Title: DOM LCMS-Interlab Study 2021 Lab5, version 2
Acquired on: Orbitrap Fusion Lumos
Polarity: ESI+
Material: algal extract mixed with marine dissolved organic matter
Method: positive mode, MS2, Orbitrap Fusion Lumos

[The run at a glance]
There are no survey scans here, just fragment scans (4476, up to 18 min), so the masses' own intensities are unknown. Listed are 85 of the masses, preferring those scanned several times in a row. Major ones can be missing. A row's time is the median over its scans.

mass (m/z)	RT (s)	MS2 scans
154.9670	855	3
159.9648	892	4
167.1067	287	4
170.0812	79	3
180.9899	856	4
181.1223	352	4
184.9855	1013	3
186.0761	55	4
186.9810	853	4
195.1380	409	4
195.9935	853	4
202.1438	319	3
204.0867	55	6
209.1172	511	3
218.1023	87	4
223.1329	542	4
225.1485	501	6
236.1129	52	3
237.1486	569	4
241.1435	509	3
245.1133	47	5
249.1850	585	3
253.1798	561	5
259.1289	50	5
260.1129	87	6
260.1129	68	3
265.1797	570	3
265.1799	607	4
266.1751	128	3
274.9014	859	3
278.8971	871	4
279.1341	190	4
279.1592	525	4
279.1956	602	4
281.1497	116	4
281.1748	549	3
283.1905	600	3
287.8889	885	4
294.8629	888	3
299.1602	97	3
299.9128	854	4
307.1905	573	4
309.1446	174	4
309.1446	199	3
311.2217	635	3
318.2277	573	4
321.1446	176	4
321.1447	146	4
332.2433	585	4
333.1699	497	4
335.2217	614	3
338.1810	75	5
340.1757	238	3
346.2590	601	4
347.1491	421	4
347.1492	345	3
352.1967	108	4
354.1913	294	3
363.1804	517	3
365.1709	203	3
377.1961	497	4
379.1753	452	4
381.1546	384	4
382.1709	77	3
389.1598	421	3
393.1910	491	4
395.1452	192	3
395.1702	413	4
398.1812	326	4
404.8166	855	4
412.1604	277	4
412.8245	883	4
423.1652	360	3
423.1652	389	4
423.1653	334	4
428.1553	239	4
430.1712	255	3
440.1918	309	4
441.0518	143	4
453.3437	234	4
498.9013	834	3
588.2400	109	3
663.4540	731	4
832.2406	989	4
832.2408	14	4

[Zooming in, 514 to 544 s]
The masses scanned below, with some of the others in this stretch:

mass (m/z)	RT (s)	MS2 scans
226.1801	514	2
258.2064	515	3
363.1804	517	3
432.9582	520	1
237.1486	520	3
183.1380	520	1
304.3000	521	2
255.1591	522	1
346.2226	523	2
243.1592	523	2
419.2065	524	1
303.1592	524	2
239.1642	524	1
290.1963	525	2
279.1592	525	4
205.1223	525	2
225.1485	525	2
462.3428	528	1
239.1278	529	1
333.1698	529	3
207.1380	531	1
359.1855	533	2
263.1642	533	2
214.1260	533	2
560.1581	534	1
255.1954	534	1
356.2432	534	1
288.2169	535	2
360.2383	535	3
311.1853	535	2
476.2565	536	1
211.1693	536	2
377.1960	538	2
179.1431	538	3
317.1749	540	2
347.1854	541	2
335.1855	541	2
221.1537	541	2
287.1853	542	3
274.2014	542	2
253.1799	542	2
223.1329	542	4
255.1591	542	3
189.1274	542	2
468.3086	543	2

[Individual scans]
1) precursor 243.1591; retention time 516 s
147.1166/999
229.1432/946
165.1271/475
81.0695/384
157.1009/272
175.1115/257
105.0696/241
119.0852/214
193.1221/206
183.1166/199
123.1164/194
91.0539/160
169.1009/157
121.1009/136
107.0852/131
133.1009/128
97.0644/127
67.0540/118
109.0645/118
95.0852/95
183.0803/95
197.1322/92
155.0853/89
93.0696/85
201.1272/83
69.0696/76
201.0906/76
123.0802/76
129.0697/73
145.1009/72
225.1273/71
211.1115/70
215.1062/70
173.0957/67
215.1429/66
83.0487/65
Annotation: A weak lead: FA 12:2;O2 methyl ester, C13H22O4, [M+H]+.
Fragment ions:
m/z 67.0540 C5H7+
m/z 69.0696 C5H9+
m/z 81.0695 C6H9+
m/z 83.0487 C5H7O+
m/z 91.0539 C7H7+
m/z 93.0696 C7H9+
m/z 95.0852 C7H11+
m/z 97.0644 C6H9O+
m/z 105.0696 C8H9+
m/z 107.0852 C8H11+
m/z 109.0645 C7H9O+
m/z 119.0852 C9H11+
m/z 121.1009 C9H13+
m/z 123.0802 C8H11O+
m/z 123.1164 C9H15+
m/z 129.0697 C10H9+
m/z 133.1009 C10H13+
m/z 145.1009 C11H13+
m/z 147.1166 C11H15+
m/z 155.0853 C12H11+
m/z 157.1009 C12H13+
m/z 165.1271 C11H17O+ loss of C2H6O3
m/z 173.0957 C12H13O+
m/z 175.1115 C12H15O+
m/z 193.1221 C12H17O2+
m/z 229.1432 C12H21O4+ loss of CH2

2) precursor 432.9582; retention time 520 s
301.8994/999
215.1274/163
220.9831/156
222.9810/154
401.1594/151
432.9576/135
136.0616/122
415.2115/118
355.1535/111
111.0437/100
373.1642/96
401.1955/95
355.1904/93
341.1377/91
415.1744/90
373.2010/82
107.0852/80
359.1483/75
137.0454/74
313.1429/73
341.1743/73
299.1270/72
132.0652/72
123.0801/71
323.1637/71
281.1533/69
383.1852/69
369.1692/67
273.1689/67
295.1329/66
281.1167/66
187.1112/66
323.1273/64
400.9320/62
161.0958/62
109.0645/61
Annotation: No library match. No confident formula. Small ions: 137.0454 C5H5N4O+, 136.0616 C5H6N5+, 132.0652 C5H10NO3+, 123.0801 C8H11O+, 111.0437 C6H7O2+, 109.0645 C7H9O+, 107.0852 C8H11+.

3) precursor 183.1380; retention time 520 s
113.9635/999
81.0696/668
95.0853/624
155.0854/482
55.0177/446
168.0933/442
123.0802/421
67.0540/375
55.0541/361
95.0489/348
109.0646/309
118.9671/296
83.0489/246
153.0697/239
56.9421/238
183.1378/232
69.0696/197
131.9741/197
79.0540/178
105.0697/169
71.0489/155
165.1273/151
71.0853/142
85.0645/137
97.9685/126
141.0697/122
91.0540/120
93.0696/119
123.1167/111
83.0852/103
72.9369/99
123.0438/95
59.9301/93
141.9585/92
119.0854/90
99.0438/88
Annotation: Ion C11H19O2+, likely [M+H]+ of C11H18O2; structure open.
Fragment ions:
m/z 55.0177 C3H3O+
m/z 55.0541 C4H7+
m/z 67.0540 C5H7+
m/z 69.0696 C5H9+
m/z 71.0489 C4H7O+
m/z 71.0853 C5H11+
m/z 79.0540 C6H7+
m/z 81.0696 C6H9+
m/z 83.0489 C5H7O+
m/z 83.0852 C6H11+
m/z 85.0645 C5H9O+ loss of C6H10O
m/z 91.0540 C7H7+
m/z 93.0696 C7H9+ loss of C4H10O2
m/z 95.0489 C6H7O+ loss of C5H12O
m/z 95.0853 C7H11+ loss of C4H8O2
m/z 99.0438 C5H7O2+ loss of C6H12
m/z 105.0697 C8H9+
m/z 109.0646 C7H9O+ loss of C4H10O
m/z 119.0854 C9H11+
m/z 123.0802 C8H11O+ loss of C3H8O
m/z 123.1167 C9H15+ loss of C2H4O2
m/z 165.1273 C11H17O+ loss of H2O
m/z 183.1378 C11H19O2+ precursor

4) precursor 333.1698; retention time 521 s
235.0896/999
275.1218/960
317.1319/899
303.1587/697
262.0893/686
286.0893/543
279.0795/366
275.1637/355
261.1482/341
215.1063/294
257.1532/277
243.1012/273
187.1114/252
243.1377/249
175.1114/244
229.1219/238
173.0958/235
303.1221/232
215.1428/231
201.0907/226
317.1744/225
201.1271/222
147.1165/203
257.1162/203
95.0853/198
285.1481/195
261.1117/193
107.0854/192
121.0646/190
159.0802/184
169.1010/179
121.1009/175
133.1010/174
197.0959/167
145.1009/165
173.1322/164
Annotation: Ion formula C19H25O5+; adduct and structure open. A better scan would help confirm this.
Fragment ions:
m/z 95.0853 C7H11+
m/z 107.0854 C8H11+
m/z 121.0646 C8H9O+
m/z 121.1009 C9H13+
m/z 133.1010 C10H13+
m/z 145.1009 C11H13+
m/z 147.1165 C11H15+
m/z 159.0802 C11H11O+
m/z 169.1010 C13H13+
m/z 173.0958 C12H13O+
m/z 173.1322 C13H17+
m/z 175.1114 C12H15O+
m/z 187.1114 C13H15O+
m/z 197.0959 C14H13O+
m/z 201.0907 C13H13O2+
m/z 201.1271 C14H17O+
m/z 215.1063 C14H15O2+
m/z 215.1428 C15H19O+
m/z 229.1219 C15H17O2+
m/z 243.1012 C15H15O3+ loss of C4H10O2
m/z 243.1377 C16H19O2+ loss of C3H6O3
m/z 257.1162 C16H17O3+ loss of C3H8O2
m/z 257.1532 C17H21O2+ loss of C2H4O3
m/z 261.1117 C15H17O4+ loss of C4H8O
m/z 261.1482 C16H21O3+ loss of C3H4O2
m/z 275.1637 C17H23O3+ loss of C2H2O2
m/z 285.1481 C18H21O3+ loss of CH4O2
m/z 303.1221 C17H19O5+ loss of C2H6
m/z 303.1587 C18H23O4+ loss of CH2O

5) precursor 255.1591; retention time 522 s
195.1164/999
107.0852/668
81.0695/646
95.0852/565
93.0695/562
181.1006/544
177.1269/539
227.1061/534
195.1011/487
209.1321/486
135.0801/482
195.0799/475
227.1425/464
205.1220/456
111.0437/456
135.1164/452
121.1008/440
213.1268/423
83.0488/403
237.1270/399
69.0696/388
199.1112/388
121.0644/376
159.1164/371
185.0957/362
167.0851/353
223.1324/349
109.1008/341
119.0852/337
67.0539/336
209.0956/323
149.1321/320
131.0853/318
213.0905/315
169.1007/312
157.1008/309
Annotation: Ion formula C14H23O4+; adduct and structure open. A better scan would help confirm this.
Fragment ions:
m/z 67.0539 C5H7+
m/z 69.0696 C5H9+
m/z 81.0695 C6H9+
m/z 83.0488 C5H7O+
m/z 93.0695 C7H9+
m/z 95.0852 C7H11+
m/z 107.0852 C8H11+
m/z 109.1008 C8H13+
m/z 111.0437 C6H7O2+
m/z 119.0852 C9H11+
m/z 121.0644 C8H9O+
m/z 121.1008 C9H13+
m/z 131.0853 C10H11+
m/z 135.0801 C9H11O+
m/z 135.1164 C10H15+
m/z 149.1321 C11H17+
m/z 157.1008 C12H13+
m/z 159.1164 C12H15+
m/z 167.0851 C13H11+
m/z 169.1007 C13H13+
m/z 177.1269 C12H17O+ loss of C2H6O3
m/z 185.0957 C13H13O+
m/z 195.1011 C11H15O3+ loss of C3H8O
m/z 205.1220 C13H17O2+
m/z 223.1324 C13H19O3+ loss of CH4O

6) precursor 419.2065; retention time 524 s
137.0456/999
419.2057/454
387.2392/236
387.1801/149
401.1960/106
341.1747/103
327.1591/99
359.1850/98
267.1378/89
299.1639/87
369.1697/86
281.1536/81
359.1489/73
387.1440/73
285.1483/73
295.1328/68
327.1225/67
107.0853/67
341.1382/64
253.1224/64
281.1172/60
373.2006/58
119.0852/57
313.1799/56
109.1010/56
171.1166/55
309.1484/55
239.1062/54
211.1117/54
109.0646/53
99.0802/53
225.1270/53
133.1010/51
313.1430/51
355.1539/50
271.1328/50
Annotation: Ion formula probably C23H31O7+.

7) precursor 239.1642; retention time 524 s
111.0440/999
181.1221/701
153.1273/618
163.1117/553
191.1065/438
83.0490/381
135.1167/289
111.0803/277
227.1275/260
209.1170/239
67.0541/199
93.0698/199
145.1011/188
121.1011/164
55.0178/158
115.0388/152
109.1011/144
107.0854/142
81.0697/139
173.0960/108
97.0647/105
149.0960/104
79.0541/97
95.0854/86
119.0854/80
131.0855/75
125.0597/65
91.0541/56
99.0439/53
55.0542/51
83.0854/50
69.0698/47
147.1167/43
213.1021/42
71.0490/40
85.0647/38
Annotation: Ion formula probably C14H23O3+.
Fragment ions:
m/z 55.0178 C3H3O+
m/z 55.0542 C4H7+
m/z 67.0541 C5H7+
m/z 69.0698 C5H9+
m/z 71.0490 C4H7O+
m/z 79.0541 C6H7+
m/z 81.0697 C6H9+
m/z 83.0490 C5H7O+
m/z 83.0854 C6H11+
m/z 91.0541 C7H7+
m/z 93.0698 C7H9+
m/z 95.0854 C7H11+
m/z 97.0647 C6H9O+
m/z 99.0439 C5H7O2+
m/z 107.0854 C8H11+
m/z 109.1011 C8H13+
m/z 111.0440 C6H7O2+
m/z 111.0803 C7H11O+
m/z 115.0388 C5H7O3+
m/z 119.0854 C9H11+
m/z 121.1011 C9H13+
m/z 125.0597 C7H9O2+
m/z 131.0855 C10H11+
m/z 135.1167 C10H15+
m/z 145.1011 C11H13+
m/z 147.1167 C11H15+ loss of C3H8O3
m/z 149.0960 C10H13O+ loss of C4H10O2
m/z 153.1273 C10H17O+ loss of C4H6O2
m/z 163.1117 C11H15O+ loss of C3H8O2
m/z 173.0960 C12H13O+
m/z 181.1221 C11H17O2+ loss of C3H6O
m/z 191.1065 C12H15O2+
m/z 209.1170 C12H17O3+ loss of C2H6

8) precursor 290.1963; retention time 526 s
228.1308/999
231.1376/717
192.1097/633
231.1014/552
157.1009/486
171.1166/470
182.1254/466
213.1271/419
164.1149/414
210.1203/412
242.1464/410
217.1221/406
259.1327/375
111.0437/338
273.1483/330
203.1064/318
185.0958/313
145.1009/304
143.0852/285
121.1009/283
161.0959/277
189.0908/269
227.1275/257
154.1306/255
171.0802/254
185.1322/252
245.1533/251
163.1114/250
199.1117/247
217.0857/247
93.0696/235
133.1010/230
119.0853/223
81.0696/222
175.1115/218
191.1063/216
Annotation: Ion C14H28NO5+, likely [M+NH4]+ of C14H24O5; structure open. Some main peaks are unassigned, so the spectrum may be mixed.

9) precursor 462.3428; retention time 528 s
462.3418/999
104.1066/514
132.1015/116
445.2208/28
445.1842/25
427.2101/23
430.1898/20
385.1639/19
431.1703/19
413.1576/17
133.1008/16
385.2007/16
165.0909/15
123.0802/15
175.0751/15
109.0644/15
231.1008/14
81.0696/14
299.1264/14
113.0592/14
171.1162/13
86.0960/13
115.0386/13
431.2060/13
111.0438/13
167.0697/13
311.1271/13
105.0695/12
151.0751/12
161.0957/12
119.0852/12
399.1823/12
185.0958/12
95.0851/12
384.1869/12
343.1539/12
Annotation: [M+H]+ of C24H47NO7; a weak lead is LDGCC 14:0, CCCCCCCCCCCCCC(=O)OCC(O)COC(OCC[N+](C)(C)C)C(=O)[O-] or something close to it.
Fragment ions:
m/z 104.1066 C5H14NO+
m/z 132.1015 C6H14NO2+
m/z 462.3418 C24H48NO7+ precursor

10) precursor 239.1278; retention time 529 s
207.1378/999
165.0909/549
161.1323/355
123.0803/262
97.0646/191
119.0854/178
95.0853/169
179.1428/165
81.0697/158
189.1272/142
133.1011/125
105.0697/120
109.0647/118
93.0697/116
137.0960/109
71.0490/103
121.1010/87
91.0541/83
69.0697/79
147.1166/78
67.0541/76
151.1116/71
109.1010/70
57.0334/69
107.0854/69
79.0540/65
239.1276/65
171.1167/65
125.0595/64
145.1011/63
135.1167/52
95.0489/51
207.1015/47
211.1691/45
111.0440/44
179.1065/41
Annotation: Ion C13H19O4+, likely [M+H]+ of C13H18O4; structure open.
Fragment ions:
m/z 57.0334 C3H5O+
m/z 67.0541 C5H7+
m/z 69.0697 C5H9+
m/z 71.0490 C4H7O+
m/z 79.0540 C6H7+
m/z 81.0697 C6H9+
m/z 91.0541 C7H7+
m/z 93.0697 C7H9+
m/z 95.0489 C6H7O+
m/z 95.0853 C7H11+
m/z 97.0646 C6H9O+
m/z 105.0697 C8H9+
m/z 107.0854 C8H11+
m/z 109.0647 C7H9O+
m/z 109.1010 C8H13+
m/z 111.0440 C6H7O2+
m/z 119.0854 C9H11+
m/z 121.1010 C9H13+
m/z 123.0803 C8H11O+
m/z 125.0595 C7H9O2+
m/z 133.1011 C10H13+
m/z 135.1167 C10H15+
m/z 137.0960 C9H13O+
m/z 145.1011 C11H13+ loss of C2H6O4
m/z 147.1166 C11H15+ loss of C2H4O4
m/z 151.1116 C10H15O+ loss of C3H4O3
m/z 161.1323 C12H17+ loss of CH2O4
m/z 165.0909 C10H13O2+ loss of C3H6O2
m/z 179.1065 C11H15O2+ loss of C2H4O2
m/z 207.1015 C12H15O3+ loss of CH4O
m/z 239.1276 C13H19O4+ precursor

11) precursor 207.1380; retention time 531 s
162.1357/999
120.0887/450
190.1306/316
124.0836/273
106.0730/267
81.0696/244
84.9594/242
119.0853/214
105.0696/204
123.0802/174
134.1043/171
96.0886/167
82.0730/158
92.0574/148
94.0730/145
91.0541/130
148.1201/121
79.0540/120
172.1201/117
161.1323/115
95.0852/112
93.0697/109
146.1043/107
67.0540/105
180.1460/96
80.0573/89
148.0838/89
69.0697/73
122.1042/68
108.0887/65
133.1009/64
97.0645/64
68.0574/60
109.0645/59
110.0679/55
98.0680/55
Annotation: Ion formula C13H19O2+; adduct and structure open. A better scan would help confirm this. Some main peaks are unassigned, so the spectrum may be mixed.

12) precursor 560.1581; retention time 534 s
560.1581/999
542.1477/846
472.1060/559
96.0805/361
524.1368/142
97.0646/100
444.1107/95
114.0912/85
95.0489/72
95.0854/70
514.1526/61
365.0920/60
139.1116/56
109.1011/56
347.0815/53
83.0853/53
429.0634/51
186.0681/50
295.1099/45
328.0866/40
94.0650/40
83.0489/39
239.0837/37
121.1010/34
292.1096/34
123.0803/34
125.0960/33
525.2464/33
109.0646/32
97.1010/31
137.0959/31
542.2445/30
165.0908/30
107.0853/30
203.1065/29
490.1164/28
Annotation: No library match. Formula candidates: C18H35KNO16+ 0.77. Top candidate: [M+K]+ of C18H35NO16. If C18H35KNO16+: peaks explained: 542.1477 C18H33KNO15+, 524.1368 C18H31KNO14+, 514.1526 C17H33KNO14+, 472.1060 C14H27KNO14+, 444.1107 C13H27KNO13+, 429.0634 C12H22KO14+, 365.0920 C10H21O14+, 347.0815 C10H19O13+, 328.0866 C10H18NO11+, 295.1099 C17H20KO2+, 292.1096 C17H19KNO+, 239.0837 C14H16KO+, 186.0681 C10H13KN+, 139.1116 C9H15O+, 121.1010 C9H13+, 114.0912 C6H12NO+, 109.1011 C8H13+, 97.0646 C6H9O+, 96.0805 C6H10N+, 95.0854 C7H11+, 95.0489 C6H7O+, 94.0650 C6H8N+, 83.0853 C6H11+, 83.0489 C5H7O+. Losses from the precursor: H2O to 542.1477, 2 H2O to 524.1368.

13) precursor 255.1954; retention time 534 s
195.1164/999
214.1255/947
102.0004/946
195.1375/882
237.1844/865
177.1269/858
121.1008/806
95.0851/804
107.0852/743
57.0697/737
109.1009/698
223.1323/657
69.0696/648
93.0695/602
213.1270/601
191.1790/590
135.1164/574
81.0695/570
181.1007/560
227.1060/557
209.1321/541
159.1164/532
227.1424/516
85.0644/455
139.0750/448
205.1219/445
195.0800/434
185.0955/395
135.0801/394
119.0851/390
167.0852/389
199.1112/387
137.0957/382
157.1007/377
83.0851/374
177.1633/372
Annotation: Ion C15H27O3+, likely [M+H]+ of C15H26O3; structure open.
Fragment ions:
m/z 57.0697 C4H9+
m/z 69.0696 C5H9+
m/z 81.0695 C6H9+
m/z 83.0851 C6H11+
m/z 85.0644 C5H9O+
m/z 93.0695 C7H9+
m/z 95.0851 C7H11+
m/z 107.0852 C8H11+
m/z 109.1009 C8H13+
m/z 119.0851 C9H11+
m/z 121.1008 C9H13+
m/z 135.0801 C9H11O+
m/z 135.1164 C10H15+
m/z 137.0957 C9H13O+
m/z 139.0750 C8H11O2+
m/z 157.1007 C12H13+
m/z 159.1164 C12H15+
m/z 177.1269 C12H17O+
m/z 177.1633 C13H21+ loss of C2H6O3
m/z 191.1790 C14H23+ loss of CH2O2 + H2O
m/z 195.1375 C12H19O2+ loss of C3H8O
m/z 237.1844 C15H25O2+ loss of H2O

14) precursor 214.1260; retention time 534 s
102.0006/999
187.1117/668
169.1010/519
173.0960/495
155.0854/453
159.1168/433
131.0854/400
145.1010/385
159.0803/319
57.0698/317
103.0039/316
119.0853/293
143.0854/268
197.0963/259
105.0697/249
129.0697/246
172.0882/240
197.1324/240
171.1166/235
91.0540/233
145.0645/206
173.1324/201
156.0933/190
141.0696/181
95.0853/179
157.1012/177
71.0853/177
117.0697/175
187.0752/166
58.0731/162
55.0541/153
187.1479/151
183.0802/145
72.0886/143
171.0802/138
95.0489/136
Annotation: Ion formula C11H20NOS+; adduct and structure open. Some main peaks are unassigned, so the spectrum may be mixed.

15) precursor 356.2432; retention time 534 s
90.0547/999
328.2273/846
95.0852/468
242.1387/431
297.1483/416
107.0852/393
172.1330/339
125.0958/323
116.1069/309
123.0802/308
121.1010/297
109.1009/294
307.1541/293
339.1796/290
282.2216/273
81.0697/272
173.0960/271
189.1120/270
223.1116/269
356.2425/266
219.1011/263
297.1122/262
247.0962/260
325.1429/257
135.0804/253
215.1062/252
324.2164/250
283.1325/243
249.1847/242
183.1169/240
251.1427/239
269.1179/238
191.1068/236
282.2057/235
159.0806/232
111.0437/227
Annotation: Ion formula probably C19H34NO5+.
Fragment ions:
m/z 81.0697 C6H9+
m/z 90.0547 C3H8NO2+
m/z 95.0852 C7H11+
m/z 107.0852 C8H11+
m/z 109.1009 C8H13+
m/z 111.0437 C6H7O2+
m/z 116.1069 C6H14NO+
m/z 121.1010 C9H13+
m/z 123.0802 C8H11O+
m/z 125.0958 C8H13O+
m/z 135.0804 C9H11O+
m/z 159.0806 C11H11O+
m/z 172.1330 C9H18NO2+
m/z 173.0960 C12H13O+
m/z 183.1169 C14H15+
m/z 189.1120 C9H17O4+
m/z 191.1068 C12H15O2+
m/z 242.1387 C12H20NO4+
m/z 249.1847 C16H25O2+
m/z 282.2057 C16H28NO3+ loss of C3H6O2
m/z 324.2164 C18H30NO4+ loss of CH4O
m/z 356.2425 C19H34NO5+ precursor

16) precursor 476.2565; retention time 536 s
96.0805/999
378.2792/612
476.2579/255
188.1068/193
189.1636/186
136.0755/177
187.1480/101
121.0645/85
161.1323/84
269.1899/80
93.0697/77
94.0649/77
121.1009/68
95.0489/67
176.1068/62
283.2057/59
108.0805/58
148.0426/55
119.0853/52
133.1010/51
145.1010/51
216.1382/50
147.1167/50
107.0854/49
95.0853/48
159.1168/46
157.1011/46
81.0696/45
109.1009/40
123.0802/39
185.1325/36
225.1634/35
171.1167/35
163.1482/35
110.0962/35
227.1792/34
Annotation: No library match. Formula candidates: C26H39NO5P+ 0.19. Losses from the precursor: H3PO4 to 378.2792. Small ions: 161.1323 C12H17+, 145.1010 C11H13+, 136.0755 C8H10NO+, 133.1010 C10H13+, 121.1009 C9H13+, 121.0645 C8H9O+, 119.0853 C9H11+, 108.0805 C7H10N+, 96.0805 C6H10N+, 95.0489 C6H7O+, 94.0649 C6H8N+, 93.0697 C7H9+.

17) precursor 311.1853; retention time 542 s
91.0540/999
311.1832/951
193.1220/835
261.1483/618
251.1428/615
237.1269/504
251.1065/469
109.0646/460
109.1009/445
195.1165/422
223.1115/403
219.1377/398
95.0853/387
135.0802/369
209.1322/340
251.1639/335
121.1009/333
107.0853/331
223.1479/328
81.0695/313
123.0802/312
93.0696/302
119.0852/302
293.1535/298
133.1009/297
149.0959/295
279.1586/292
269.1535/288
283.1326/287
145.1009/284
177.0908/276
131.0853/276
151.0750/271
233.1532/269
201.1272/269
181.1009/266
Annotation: Ion formula C17H27O5+; adduct and structure open. A better scan would help confirm this.
Fragment ions:
m/z 81.0695 C6H9+
m/z 91.0540 C7H7+
m/z 93.0696 C7H9+
m/z 95.0853 C7H11+
m/z 107.0853 C8H11+
m/z 109.0646 C7H9O+
m/z 109.1009 C8H13+
m/z 119.0852 C9H11+
m/z 121.1009 C9H13+
m/z 123.0802 C8H11O+
m/z 131.0853 C10H11+
m/z 133.1009 C10H13+
m/z 135.0802 C9H11O+
m/z 145.1009 C11H13+
m/z 149.0959 C10H13O+
m/z 151.0750 C9H11O2+
m/z 177.0908 C11H13O2+
m/z 181.1009 C14H13+
m/z 193.1220 C12H17O2+
m/z 195.1165 C15H15+
m/z 201.1272 C14H17O+
m/z 209.1322 C16H17+
m/z 219.1377 C14H19O2+ loss of C3H8O3
m/z 223.1115 C16H15O+
m/z 233.1532 C15H21O2+ loss of C2H6O3
m/z 251.1639 C15H23O3+ loss of C2H4O2
m/z 261.1483 C16H21O3+
m/z 279.1586 C16H23O4+ loss of CH4O
m/z 311.1832 C17H27O5+ precursor

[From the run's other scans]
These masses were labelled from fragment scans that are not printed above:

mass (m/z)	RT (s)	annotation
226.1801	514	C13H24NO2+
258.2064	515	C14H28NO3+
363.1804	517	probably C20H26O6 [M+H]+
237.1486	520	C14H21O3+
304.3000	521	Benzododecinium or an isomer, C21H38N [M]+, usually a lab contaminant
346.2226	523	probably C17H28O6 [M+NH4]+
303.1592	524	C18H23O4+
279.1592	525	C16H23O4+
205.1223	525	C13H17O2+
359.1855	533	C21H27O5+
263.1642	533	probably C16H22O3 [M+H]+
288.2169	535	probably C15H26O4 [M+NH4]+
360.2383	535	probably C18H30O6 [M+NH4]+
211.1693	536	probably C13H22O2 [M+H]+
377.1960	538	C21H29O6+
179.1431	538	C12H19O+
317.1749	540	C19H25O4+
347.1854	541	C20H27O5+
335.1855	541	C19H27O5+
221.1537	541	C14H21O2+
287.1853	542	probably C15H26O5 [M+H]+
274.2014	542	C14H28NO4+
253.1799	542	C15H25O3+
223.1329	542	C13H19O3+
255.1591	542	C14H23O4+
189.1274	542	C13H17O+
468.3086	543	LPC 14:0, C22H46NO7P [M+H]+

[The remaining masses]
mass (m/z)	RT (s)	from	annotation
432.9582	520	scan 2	not assigned
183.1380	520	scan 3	probably C11H18O2 [M+H]+
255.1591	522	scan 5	probably C14H23O4+
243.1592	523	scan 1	tentatively FA 12:2;O2 methyl ester, C13H22O4 [M+H]+
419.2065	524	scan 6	tentatively C23H31O7+
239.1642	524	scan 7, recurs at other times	tentatively C14H23O3+ (perhaps background, or a peak's tail)
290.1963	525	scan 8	probably C14H24O5 [M+NH4]+ (the spectrum may be mixed)
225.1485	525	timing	probably [M+H-H2O]+ of the molecule that gives 243.1592 (tentatively FA 12:2;O2 methyl ester)
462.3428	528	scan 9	tentatively LDGCC 14:0 or an isomer, C24H47NO7 [M+H]+
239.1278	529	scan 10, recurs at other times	probably C13H18O4 [M+H]+ (perhaps background, or a peak's tail)
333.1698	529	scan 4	probably C19H25O5+
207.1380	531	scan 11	probably C13H19O2+ (the spectrum may be mixed)
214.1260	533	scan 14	probably C11H20NOS+ (the spectrum may be mixed)
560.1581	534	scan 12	not assigned
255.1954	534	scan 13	probably C15H26O3 [M+H]+
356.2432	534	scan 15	tentatively C19H34NO5+
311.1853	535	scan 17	probably C17H27O5+
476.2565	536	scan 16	not assigned

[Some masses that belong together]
- At 523 s, 2 masses probably come from one molecule, tentatively FA 12:2;O2 methyl ester (C13H22O4): 243.1592 [M+H]+ and 225.1485 [M+H-H2O]+.